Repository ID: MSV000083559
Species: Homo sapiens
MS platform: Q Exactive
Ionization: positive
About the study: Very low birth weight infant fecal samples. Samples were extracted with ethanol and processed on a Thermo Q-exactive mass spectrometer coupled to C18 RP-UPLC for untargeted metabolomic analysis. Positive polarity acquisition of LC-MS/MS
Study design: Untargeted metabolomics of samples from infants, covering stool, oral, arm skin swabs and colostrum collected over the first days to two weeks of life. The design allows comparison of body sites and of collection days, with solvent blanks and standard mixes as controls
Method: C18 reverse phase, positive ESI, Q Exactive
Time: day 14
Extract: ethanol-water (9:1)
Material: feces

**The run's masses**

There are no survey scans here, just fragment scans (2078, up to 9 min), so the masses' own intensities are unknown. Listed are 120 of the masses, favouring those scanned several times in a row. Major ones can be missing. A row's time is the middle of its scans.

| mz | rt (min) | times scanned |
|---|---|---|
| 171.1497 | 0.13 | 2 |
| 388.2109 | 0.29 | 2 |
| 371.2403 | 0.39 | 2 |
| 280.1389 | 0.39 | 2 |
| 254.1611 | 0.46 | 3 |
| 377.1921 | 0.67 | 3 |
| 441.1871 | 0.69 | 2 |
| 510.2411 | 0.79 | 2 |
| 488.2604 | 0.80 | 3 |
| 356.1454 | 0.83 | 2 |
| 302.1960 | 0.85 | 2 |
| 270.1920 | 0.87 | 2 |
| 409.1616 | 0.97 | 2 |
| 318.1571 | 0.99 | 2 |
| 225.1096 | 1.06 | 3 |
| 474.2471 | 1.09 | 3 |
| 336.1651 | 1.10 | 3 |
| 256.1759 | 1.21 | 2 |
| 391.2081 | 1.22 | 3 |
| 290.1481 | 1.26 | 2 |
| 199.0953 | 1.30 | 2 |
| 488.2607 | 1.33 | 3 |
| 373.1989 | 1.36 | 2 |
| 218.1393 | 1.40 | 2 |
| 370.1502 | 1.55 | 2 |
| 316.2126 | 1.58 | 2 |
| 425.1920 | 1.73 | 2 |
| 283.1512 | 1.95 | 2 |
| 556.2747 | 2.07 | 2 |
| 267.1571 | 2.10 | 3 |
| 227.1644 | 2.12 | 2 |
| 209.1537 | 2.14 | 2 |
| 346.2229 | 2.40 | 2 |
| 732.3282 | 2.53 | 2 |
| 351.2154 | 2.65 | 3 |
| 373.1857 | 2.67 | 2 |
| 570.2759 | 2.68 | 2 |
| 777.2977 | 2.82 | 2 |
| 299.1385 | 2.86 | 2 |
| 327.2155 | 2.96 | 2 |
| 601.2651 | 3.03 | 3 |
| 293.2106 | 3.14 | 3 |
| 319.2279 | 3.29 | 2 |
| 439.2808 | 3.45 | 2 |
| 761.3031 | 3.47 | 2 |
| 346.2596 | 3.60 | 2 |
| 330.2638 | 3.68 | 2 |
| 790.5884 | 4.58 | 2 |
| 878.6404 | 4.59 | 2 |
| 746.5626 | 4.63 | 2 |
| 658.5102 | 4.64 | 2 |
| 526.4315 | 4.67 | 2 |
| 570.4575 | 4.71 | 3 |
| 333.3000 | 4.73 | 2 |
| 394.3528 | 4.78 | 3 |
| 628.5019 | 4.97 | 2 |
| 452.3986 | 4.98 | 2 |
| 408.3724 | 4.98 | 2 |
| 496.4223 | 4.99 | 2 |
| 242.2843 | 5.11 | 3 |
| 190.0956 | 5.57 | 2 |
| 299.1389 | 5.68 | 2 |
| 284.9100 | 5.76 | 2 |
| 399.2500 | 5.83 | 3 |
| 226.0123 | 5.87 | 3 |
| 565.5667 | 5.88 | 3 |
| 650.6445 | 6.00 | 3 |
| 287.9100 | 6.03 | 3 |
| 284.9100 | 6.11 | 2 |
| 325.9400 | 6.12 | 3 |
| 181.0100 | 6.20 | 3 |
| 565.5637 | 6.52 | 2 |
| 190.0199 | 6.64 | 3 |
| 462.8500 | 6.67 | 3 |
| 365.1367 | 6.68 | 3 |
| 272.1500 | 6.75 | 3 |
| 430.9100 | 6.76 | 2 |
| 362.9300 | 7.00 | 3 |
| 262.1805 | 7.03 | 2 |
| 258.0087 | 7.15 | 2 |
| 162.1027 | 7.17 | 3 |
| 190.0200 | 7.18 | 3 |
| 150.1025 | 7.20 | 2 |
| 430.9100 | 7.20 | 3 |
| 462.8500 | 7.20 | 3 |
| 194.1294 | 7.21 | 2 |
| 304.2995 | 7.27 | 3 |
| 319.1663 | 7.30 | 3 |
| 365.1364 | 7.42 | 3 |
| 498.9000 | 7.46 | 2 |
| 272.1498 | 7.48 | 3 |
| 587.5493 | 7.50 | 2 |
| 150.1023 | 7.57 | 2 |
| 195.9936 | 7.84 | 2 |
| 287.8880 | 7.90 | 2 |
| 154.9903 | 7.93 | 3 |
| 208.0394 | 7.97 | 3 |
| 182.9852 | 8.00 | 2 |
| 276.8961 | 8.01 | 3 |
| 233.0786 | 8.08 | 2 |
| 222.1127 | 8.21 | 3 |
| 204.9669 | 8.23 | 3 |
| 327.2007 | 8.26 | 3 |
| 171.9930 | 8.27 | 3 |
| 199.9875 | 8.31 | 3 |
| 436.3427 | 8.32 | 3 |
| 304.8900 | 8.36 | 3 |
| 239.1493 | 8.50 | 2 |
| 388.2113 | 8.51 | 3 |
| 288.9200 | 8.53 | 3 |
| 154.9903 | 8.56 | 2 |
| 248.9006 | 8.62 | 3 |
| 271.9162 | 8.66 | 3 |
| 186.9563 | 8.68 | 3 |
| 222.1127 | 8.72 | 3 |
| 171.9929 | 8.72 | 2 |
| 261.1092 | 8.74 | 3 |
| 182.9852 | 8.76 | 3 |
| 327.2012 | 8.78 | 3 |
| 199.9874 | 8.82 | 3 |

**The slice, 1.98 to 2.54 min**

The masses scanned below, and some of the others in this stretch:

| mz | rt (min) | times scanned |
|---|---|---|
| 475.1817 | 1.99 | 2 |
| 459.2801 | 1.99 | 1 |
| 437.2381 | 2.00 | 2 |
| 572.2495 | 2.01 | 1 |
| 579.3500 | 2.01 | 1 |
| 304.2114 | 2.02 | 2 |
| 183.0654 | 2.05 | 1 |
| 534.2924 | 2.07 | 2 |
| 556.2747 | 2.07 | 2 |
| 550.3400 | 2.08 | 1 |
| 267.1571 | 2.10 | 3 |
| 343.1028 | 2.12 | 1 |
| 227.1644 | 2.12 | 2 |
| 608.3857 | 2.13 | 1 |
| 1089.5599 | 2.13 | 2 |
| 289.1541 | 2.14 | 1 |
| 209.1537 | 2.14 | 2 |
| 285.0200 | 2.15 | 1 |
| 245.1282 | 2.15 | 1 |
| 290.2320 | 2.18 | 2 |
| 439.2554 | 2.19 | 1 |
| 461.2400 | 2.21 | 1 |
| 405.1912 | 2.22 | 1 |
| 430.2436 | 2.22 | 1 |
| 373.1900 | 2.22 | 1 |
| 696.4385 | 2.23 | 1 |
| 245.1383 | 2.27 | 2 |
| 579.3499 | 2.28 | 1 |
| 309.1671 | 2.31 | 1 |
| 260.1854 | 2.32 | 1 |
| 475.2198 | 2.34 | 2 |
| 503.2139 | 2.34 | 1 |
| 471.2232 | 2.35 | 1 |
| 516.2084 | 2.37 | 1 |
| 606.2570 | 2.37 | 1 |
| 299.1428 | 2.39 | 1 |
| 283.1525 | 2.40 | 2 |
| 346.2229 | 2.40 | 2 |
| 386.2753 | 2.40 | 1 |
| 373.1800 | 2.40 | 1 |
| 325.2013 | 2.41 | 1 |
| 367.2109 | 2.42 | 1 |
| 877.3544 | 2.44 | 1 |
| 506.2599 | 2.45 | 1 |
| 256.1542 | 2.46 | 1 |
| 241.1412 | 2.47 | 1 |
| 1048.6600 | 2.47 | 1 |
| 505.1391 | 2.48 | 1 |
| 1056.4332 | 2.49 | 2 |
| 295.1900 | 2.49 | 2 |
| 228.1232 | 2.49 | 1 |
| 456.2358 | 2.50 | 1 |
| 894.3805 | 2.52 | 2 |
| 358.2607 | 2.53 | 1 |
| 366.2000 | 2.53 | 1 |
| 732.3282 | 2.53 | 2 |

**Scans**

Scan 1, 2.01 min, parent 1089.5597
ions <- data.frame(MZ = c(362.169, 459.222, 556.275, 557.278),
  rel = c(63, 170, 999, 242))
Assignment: Ion formula C52H78N10NaO14+; adduct and structure open. This ion alone may not settle the call. Much of the strong signal is not assigned to this ion.

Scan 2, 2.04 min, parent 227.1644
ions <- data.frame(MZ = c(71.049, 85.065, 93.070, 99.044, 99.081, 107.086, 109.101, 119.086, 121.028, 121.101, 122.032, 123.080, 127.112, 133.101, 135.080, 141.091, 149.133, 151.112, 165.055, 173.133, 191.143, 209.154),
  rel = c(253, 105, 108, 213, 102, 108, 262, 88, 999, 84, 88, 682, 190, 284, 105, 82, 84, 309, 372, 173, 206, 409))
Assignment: Likely formula C13H22O3 ([M+H]+, ion C13H23O3+).
Assigned peaks: 71.049: C4H7O+ | 85.065: C5H9O+ | 93.070: C7H9+ | 99.044: C5H7O2+ | 99.081: C6H11O+ | 107.086: C8H11+ | 109.101: C8H13+ | 119.086: C9H11+ | 121.101: C9H13+ | 123.080: C8H11O+ | 127.112: C8H15O+ | 133.101: C10H13+ | 141.091: C8H13O2+ (loss of C5H10O) | 149.133: C11H17+ (loss of C2H6O3) | 151.112: C10H15O+ (loss of C3H8O2) | 173.133: C13H17+ (loss of 3 H2O) | 191.143: C13H19O+ (loss of 2 H2O) | 209.154: C13H21O2+ (loss of H2O)

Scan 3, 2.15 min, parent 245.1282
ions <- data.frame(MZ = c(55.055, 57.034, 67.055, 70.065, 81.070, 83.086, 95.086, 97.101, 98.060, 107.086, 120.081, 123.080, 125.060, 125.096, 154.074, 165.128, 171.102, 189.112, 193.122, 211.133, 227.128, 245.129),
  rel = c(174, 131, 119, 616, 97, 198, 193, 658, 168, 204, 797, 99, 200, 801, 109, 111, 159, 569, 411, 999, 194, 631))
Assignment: Ion formula C14H17N2O2+; adduct and structure open.
Assigned peaks: 55.055: C4H7+ | 57.034: C3H5O+ | 67.055: C5H7+ | 70.065: C4H8N+ | 81.070: C6H9+ | 83.086: C6H11+ | 95.086: C7H11+ | 97.101: C7H13+ | 98.060: C5H8NO+ | 107.086: C8H11+ | 120.081: C8H10N+ | 123.080: C8H11O+ | 125.060: C7H9O2+ | 125.096: C8H13O+ | 154.074: C7H10N2O2+• | 245.129: precursor

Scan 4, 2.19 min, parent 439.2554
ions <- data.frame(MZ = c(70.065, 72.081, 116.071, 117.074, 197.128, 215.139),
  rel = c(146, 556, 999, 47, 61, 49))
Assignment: Likely formula C21H34N4O6 ([M+H]+, ion C21H35N4O6+).
Assigned peaks: 70.065: C4H8N+ | 72.081: C4H10N+ | 116.071: C5H10NO2+ | 197.128: C10H17N2O2+ | 215.139: C10H19N2O3+

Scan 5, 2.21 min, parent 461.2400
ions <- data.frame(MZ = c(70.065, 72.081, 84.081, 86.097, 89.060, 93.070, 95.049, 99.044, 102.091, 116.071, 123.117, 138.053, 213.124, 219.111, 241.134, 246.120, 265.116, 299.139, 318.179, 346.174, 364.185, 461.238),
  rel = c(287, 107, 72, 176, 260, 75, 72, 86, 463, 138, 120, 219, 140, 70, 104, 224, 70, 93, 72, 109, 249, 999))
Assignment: Comes out with scan 4, and together they fit one molecule, C21H34N4O6, as [M+H]+ there and [M+Na]+ here. That would make the ion C21H34N4NaO6+.
Assigned peaks: 70.065: C4H8N+ | 72.081: C4H10N+ | 84.081: C5H10N+ | 86.097: C5H12N+ | 93.070: C7H9+ | 95.049: C6H7O+ | 99.044: C5H7O2+ | 102.091: C5H12NO+ | 116.071: C5H10NO2+ | 123.117: C9H15+ | 138.053: C5H9NNaO2+ | 213.124: C10H17N2O3+ | 219.111: C10H16N2NaO2+ | 241.134: C15H17N2O+ | 246.120: C11H17N3NaO2+ | 265.116: C11H18N2NaO4+ | 318.179: C15H25N3NaO3+ | 346.174: C16H25N3NaO4+ | 461.238: precursor

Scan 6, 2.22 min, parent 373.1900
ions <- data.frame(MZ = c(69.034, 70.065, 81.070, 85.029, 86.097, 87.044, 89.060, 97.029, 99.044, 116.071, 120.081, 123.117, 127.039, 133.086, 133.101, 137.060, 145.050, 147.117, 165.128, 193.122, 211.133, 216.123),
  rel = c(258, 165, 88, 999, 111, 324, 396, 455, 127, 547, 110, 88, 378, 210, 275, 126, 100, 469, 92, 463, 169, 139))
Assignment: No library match. No confident formula. Low-mass fragments fit 147.117 C11H15+, 133.101 C10H13+, 123.117 C9H15+, 120.081 C8H10N+, 116.071 C5H10NO2+, 89.060 C4H9O2+, 87.044 C4H7O2+, 86.097 C5H12N+, 85.029 C4H5O2+, 81.070 C6H9+, 70.065 C4H8N+, 69.034 C4H5O+. Often a marker: 89.060 (polyethylene glycol unit), 70.065 (proline immonium); isomers are possible.

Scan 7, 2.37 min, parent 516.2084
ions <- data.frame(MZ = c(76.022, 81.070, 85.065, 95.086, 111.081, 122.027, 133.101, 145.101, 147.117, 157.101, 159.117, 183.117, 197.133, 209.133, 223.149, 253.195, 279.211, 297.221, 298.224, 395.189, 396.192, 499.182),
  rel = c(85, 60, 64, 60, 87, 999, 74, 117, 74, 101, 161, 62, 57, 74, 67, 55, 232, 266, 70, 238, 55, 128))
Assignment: Likely formula C24H37NO7S2 ([M+H]+, ion C24H38NO7S2+).
Ranked candidates for C24H37NO7S2 [M+H]+: 0.15 CC(=O)C1C(SCC(N)C(=O)O)CC2C3CC=C4CC(OS(=O)(=O)O)CCC4(C)C3CCC21C (in silico) | 0.85 not listed
Assigned peaks: 76.022: C2H6NS+ | 81.070: C6H9+ | 85.065: C5H9O+ | 95.086: C7H11+ | 111.081: C7H11O+ | 122.027: C3H8NO2S+ | 133.101: C10H13+ | 145.101: C11H13+ | 147.117: C11H15+ | 157.101: C12H13+ | 159.117: C12H15+ | 183.117: C14H15+ | 197.133: C15H17+ | 209.133: C16H17+ | 223.149: C17H19+ | 253.195: C19H25+ | 279.211: C21H27+ | 297.221: C21H29O+ | 395.189: C21H31O5S+ | 499.182: C24H35O7S2+ (loss of NH3)

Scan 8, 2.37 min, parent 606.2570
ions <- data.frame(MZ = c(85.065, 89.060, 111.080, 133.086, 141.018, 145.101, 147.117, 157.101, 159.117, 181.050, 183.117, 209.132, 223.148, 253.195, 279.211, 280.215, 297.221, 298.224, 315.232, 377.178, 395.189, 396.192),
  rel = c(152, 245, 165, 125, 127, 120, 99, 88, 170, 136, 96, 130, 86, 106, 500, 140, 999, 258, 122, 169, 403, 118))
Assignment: Best ion formula, uncertain: C27H44NO12S+.
Assigned peaks: 85.065: C5H9O+ | 89.060: C4H9O2+ | 111.080: C7H11O+ | 133.086: C6H13O3+ | 141.018: C6H5O4+ | 145.101: C11H13+ | 147.117: C11H15+ | 157.101: C12H13+ | 159.117: C12H15+ | 181.050: C9H9O4+ | 183.117: C14H15+ | 209.132: C16H17+ | 223.148: C17H19+ | 253.195: C19H25+ | 279.211: C21H27+ | 297.221: C21H29O+ | 315.232: C21H31O2+ | 377.178: C21H29O4S+ | 395.189: C21H31O5S+

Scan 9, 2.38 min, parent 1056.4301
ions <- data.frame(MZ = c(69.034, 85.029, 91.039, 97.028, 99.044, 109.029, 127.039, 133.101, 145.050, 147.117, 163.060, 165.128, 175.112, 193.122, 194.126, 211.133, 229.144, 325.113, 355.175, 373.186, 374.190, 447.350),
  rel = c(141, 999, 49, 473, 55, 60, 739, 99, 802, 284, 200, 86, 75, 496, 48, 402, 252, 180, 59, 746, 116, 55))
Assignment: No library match. No confident formula. Low-mass fragments fit 147.117 C11H15+, 133.101 C10H13+, 85.029 C4H5O2+, 69.034 C4H5O+.

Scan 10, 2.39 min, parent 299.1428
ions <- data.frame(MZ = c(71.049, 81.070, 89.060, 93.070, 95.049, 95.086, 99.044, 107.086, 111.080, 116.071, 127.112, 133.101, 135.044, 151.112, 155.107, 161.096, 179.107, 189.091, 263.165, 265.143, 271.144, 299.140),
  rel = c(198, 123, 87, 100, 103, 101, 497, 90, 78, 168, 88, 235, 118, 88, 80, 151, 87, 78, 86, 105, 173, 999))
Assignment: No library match. Ranked ion formulas (unconfirmed): C14H23N2O3S+ 0.28. Low-mass fragments fit 133.101 C10H13+, 116.071 C5H10NO2+, 107.086 C8H11+, 95.086 C7H11+, 93.070 C7H9+, 89.060 C4H9O2+, 81.070 C6H9+, 71.049 C4H7O+. Often a marker: 89.060 (polyethylene glycol unit); isomers are possible.

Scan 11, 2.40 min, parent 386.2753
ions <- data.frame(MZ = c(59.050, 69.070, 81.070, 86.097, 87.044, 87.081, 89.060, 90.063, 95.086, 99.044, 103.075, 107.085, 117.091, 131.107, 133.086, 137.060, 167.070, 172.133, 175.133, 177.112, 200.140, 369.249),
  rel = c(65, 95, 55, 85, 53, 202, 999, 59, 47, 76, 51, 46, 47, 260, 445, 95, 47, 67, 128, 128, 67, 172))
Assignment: Likely formula C17H36O8 ([M+NH4]+, ion C17H40NO8+).
Ranked candidates for C17H36O8 [M+NH4]+: 0.31 CCCOCCOCCOCCOCCOCCOCCOCCO | 0.16 CC(C)OCCOCCOCCOCCOCCOCCOCCO | 0.53 not listed
Assigned peaks: 59.050: C3H7O+ | 69.070: C5H9+ | 81.070: C6H9+ | 87.044: C4H7O2+ | 87.081: C5H11O+ | 89.060: C4H9O2+ | 95.086: C7H11+ | 99.044: C5H7O2+ | 103.075: C5H11O2+ | 107.085: C8H11+ | 117.091: C6H13O2+ | 131.107: C7H15O2+ | 133.086: C6H13O3+ | 137.060: C8H9O2+ | 167.070: C9H11O3+ | 172.133: C9H18NO2+ | 175.133: C9H19O3+ | 177.112: C8H17O4+ | 369.249: C17H37O8+ (loss of NH3)

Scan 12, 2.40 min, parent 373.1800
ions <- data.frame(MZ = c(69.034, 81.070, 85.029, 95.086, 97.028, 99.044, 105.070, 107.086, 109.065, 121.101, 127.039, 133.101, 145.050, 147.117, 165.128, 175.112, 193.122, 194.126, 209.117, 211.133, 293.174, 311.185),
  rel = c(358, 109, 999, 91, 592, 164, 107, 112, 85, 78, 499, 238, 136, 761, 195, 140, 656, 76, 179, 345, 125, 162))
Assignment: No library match. Ranked ion formulas (unconfirmed): C17H29N2O5S+ 0.10. Low-mass fragments fit 147.117 C11H15+, 133.101 C10H13+, 121.101 C9H13+, 107.086 C8H11+, 105.070 C8H9+, 95.086 C7H11+, 85.029 C4H5O2+, 81.070 C6H9+, 69.034 C4H5O+.

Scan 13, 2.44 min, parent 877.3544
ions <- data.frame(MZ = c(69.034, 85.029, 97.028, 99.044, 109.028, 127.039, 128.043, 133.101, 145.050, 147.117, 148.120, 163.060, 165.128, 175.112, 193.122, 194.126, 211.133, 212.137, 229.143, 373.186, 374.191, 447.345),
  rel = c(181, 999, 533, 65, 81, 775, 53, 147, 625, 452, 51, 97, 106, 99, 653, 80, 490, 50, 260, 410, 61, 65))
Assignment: Best ion formula, uncertain: C36H61O24+. This ion alone may not settle the call.
Assigned peaks: 69.034: C4H5O+ | 85.029: C4H5O2+ | 97.028: C5H5O2+ | 99.044: C5H7O2+ | 109.028: C6H5O2+ | 127.039: C6H7O3+ | 133.101: C10H13+ | 145.050: C6H9O4+ | 147.117: C11H15+ | 163.060: C6H11O5+ | 165.128: C11H17O+ | 175.112: C12H15O+ | 193.122: C12H17O2+ | 211.133: C12H19O3+ | 229.143: C12H21O4+ | 373.186: C18H29O8+ | 447.345: C28H47O4+

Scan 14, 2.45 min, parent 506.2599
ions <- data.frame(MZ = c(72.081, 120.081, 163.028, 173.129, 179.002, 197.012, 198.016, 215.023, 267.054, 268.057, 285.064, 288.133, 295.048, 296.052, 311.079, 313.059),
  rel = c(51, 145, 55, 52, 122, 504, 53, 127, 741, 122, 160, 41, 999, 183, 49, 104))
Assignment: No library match. No confident formula. Low-mass fragments fit 120.081 C8H10N+, 72.081 C4H10N+.

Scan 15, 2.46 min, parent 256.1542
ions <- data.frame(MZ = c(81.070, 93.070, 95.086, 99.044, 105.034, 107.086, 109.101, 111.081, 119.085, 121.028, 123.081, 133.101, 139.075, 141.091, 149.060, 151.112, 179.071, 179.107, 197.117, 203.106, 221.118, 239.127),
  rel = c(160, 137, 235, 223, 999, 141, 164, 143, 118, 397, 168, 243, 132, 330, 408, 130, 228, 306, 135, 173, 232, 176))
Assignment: Likely formula C13H18O4 ([M+NH4]+, ion C13H22NO4+).
Assigned peaks: 81.070: C6H9+ | 93.070: C7H9+ | 95.086: C7H11+ | 99.044: C5H7O2+ | 105.034: C7H5O+ | 107.086: C8H11+ | 109.101: C8H13+ | 111.081: C7H11O+ | 119.085: C9H11+ | 121.028: C7H5O2+ | 123.081: C8H11O+ | 133.101: C10H13+ | 139.075: C8H11O2+ | 141.091: C8H13O2+ | 151.112: C10H15O+ | 179.071: C10H11O3+ | 179.107: C11H15O2+ (loss of C2H7NO2) | 197.117: C11H17O3+ (loss of C2H5NO) | 203.106: C13H15O2+ (loss of 2 H2O + NH3) | 221.118: C13H17O3+ (loss of H2O + NH3) | 239.127: C13H19O4+ (loss of NH3)

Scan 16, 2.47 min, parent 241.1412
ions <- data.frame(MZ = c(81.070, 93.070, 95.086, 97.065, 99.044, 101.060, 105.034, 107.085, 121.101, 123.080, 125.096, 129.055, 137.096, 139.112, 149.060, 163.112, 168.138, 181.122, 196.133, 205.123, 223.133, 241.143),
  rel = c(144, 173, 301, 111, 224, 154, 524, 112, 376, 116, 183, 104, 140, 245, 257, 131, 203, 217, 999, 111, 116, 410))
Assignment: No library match. No confident formula.

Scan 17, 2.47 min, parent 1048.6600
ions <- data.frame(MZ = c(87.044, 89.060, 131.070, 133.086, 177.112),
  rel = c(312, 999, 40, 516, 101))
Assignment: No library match. No confident formula. Low-mass fragments fit 89.060 C4H9O2+, 87.044 C4H7O2+. Often a marker: 89.060 (polyethylene glycol unit); isomers are possible.

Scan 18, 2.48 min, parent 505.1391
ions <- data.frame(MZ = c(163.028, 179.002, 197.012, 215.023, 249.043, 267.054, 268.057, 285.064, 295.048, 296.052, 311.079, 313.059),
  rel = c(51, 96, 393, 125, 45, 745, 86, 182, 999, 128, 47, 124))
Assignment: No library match. Ranked ion formulas (unconfirmed): C22H25N4O8S+ 0.08.

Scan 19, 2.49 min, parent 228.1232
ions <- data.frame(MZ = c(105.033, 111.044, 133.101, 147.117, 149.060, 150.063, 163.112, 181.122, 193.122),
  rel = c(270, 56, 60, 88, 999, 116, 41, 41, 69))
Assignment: Likely 2-(2-Hydroxyethoxy)ethyl benzoate, O=C(OCCOCCO)c1ccccc1 (C11H14O4, [M+NH4]+).
Ranked candidates for C11H14O4 [M+NH4]+: 0.79 2-(2-Hydroxyethoxy)ethyl benzoate, O=C(OCCOCCO)c1ccccc1 | 0.21 not listed
Assigned peaks: 105.033: C7H5O+ benzoyl | 111.044: C6H7O2+ | 133.101: C10H13+ (loss of CH5NO4) | 149.060: C9H9O2+ (piece *CCOC(=O)c1ccccc1)

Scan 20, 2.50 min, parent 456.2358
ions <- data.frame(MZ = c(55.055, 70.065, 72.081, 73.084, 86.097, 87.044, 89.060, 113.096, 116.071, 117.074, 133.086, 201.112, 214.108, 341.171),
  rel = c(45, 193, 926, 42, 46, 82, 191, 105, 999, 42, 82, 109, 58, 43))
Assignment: Best ion formula, uncertain: C19H39NO9P+. This spectrum alone may not be enough to confirm it.
Assigned peaks: 55.055: C4H7+ | 70.065: C4H8N+ | 72.081: C4H10N+ | 86.097: C5H12N+ | 87.044: C4H7O2+ | 89.060: C4H9O2+ | 113.096: C7H13O+ | 116.071: C5H10NO2+ | 133.086: C6H13O3+ | 201.112: C10H17O4+ | 214.108: C10H16NO4+ | 341.171: C14H30O7P+

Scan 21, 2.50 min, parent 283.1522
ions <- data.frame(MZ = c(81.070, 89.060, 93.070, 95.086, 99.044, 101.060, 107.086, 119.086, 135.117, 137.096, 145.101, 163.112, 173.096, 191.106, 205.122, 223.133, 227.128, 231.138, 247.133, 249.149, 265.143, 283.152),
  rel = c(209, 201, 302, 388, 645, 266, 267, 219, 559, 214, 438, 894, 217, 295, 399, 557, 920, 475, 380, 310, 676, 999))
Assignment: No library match. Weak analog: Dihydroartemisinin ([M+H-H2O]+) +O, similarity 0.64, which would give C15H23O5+. No confident formula. Low-mass fragments fit 145.101 C11H13+, 135.117 C10H15+, 119.086 C9H11+, 107.086 C8H11+, 95.086 C7H11+, 93.070 C7H9+, 89.060 C4H9O2+, 81.070 C6H9+. Often a marker: 89.060 (polyethylene glycol unit); isomers are possible.

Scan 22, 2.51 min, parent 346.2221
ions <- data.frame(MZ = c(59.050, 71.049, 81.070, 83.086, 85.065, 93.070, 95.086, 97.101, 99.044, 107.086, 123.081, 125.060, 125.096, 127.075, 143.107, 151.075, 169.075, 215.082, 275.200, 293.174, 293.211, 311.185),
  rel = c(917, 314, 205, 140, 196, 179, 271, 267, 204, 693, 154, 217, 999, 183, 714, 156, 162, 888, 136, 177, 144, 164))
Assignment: Likely formula C17H28O6 ([M+NH4]+, ion C17H32NO6+).
Assigned peaks: 59.050: C3H7O+ | 71.049: C4H7O+ | 81.070: C6H9+ | 83.086: C6H11+ | 85.065: C5H9O+ | 93.070: C7H9+ | 95.086: C7H11+ | 97.101: C7H13+ | 99.044: C5H7O2+ | 107.086: C8H11+ | 123.081: C8H11O+ | 125.060: C7H9O2+ | 125.096: C8H13O+ | 127.075: C7H11O2+ | 143.107: C8H15O2+ | 151.075: C9H11O2+ | 293.174: C17H25O4+ (loss of 2 H2O + NH3) | 311.185: C17H27O5+ (loss of H2O + NH3)

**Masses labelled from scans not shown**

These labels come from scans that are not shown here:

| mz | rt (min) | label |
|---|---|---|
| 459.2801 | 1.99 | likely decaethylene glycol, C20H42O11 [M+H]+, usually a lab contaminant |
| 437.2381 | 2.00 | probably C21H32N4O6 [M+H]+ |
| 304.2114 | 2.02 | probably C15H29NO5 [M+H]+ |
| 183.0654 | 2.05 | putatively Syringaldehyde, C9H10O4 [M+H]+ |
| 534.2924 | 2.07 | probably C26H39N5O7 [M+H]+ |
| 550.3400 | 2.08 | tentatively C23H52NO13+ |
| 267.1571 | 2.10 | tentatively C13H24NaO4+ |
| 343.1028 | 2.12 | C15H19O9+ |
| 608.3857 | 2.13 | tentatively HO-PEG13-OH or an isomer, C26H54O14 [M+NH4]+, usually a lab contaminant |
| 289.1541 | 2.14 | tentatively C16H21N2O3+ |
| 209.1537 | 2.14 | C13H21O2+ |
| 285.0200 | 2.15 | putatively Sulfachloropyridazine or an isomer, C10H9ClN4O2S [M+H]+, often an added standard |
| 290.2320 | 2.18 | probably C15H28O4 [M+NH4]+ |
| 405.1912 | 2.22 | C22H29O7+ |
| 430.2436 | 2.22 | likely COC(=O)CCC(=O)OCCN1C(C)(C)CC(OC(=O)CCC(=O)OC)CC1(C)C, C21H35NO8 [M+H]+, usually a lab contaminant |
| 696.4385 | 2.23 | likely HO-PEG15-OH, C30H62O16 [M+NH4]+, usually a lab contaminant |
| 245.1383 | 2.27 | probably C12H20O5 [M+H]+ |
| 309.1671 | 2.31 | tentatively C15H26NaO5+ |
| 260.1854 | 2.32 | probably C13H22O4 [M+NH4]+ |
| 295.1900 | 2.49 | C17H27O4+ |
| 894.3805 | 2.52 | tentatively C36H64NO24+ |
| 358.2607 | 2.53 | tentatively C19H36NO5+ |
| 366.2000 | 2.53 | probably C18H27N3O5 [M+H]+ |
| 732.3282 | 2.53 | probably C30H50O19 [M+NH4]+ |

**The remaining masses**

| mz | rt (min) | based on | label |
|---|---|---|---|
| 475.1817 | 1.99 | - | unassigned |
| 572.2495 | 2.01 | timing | probably [M+K]+ of the molecule that gives 534.2924 (C26H39N5O7) |
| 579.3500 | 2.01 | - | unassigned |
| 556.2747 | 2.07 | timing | probably [M+Na]+ of the molecule that gives 534.2924 (C26H39N5O7) |
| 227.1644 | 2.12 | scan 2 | probably C13H22O3 [M+H]+ |
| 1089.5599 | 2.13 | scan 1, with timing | probably [2M+Na]+ of the molecule that gives 534.2924 (C26H39N5O7) |
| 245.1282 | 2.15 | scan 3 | C14H17N2O2+ |
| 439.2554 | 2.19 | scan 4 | probably C21H34N4O6 [M+H]+ |
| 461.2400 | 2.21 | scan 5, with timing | probably [M+Na]+ of the molecule that gives 439.2554 (C21H34N4O6) |
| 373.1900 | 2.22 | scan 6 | unassigned |
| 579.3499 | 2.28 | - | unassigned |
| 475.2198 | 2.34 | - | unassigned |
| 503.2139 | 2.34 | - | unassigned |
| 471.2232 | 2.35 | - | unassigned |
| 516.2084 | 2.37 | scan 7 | probably C24H37NO7S2 [M+H]+ |
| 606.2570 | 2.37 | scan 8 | tentatively C27H44NO12S+ |
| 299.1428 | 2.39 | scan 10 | unassigned |
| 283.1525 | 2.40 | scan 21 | unassigned |
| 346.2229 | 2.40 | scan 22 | probably C17H28O6 [M+NH4]+ |
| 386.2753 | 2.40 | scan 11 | probably C17H36O8 [M+NH4]+ |
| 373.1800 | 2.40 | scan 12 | unassigned |
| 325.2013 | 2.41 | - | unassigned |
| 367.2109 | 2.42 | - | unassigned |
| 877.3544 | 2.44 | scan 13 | tentatively C36H61O24+ |
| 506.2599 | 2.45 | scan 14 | unassigned |
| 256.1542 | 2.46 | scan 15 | probably C13H18O4 [M+NH4]+ |
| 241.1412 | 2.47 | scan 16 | unassigned |
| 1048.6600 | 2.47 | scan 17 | unassigned |
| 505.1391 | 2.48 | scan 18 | unassigned |
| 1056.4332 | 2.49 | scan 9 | unassigned |
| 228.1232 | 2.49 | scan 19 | likely 2-(2-Hydroxyethoxy)ethyl benzoate, C11H14O4 [M+NH4]+, usually a lab contaminant |
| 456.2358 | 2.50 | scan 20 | tentatively C19H39NO9P+ |

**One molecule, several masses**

- At 2.07 min, 4 masses probably come from one molecule, C26H39N5O7: 534.2924 [M+H]+, 556.2747 [M+Na]+, 572.2495 [M+K]+ and 1089.5599 [2M+Na]+.
- At 2.19 min, 2 masses probably come from one molecule, C21H34N4O6: 439.2554 [M+H]+ and 461.2400 [M+Na]+.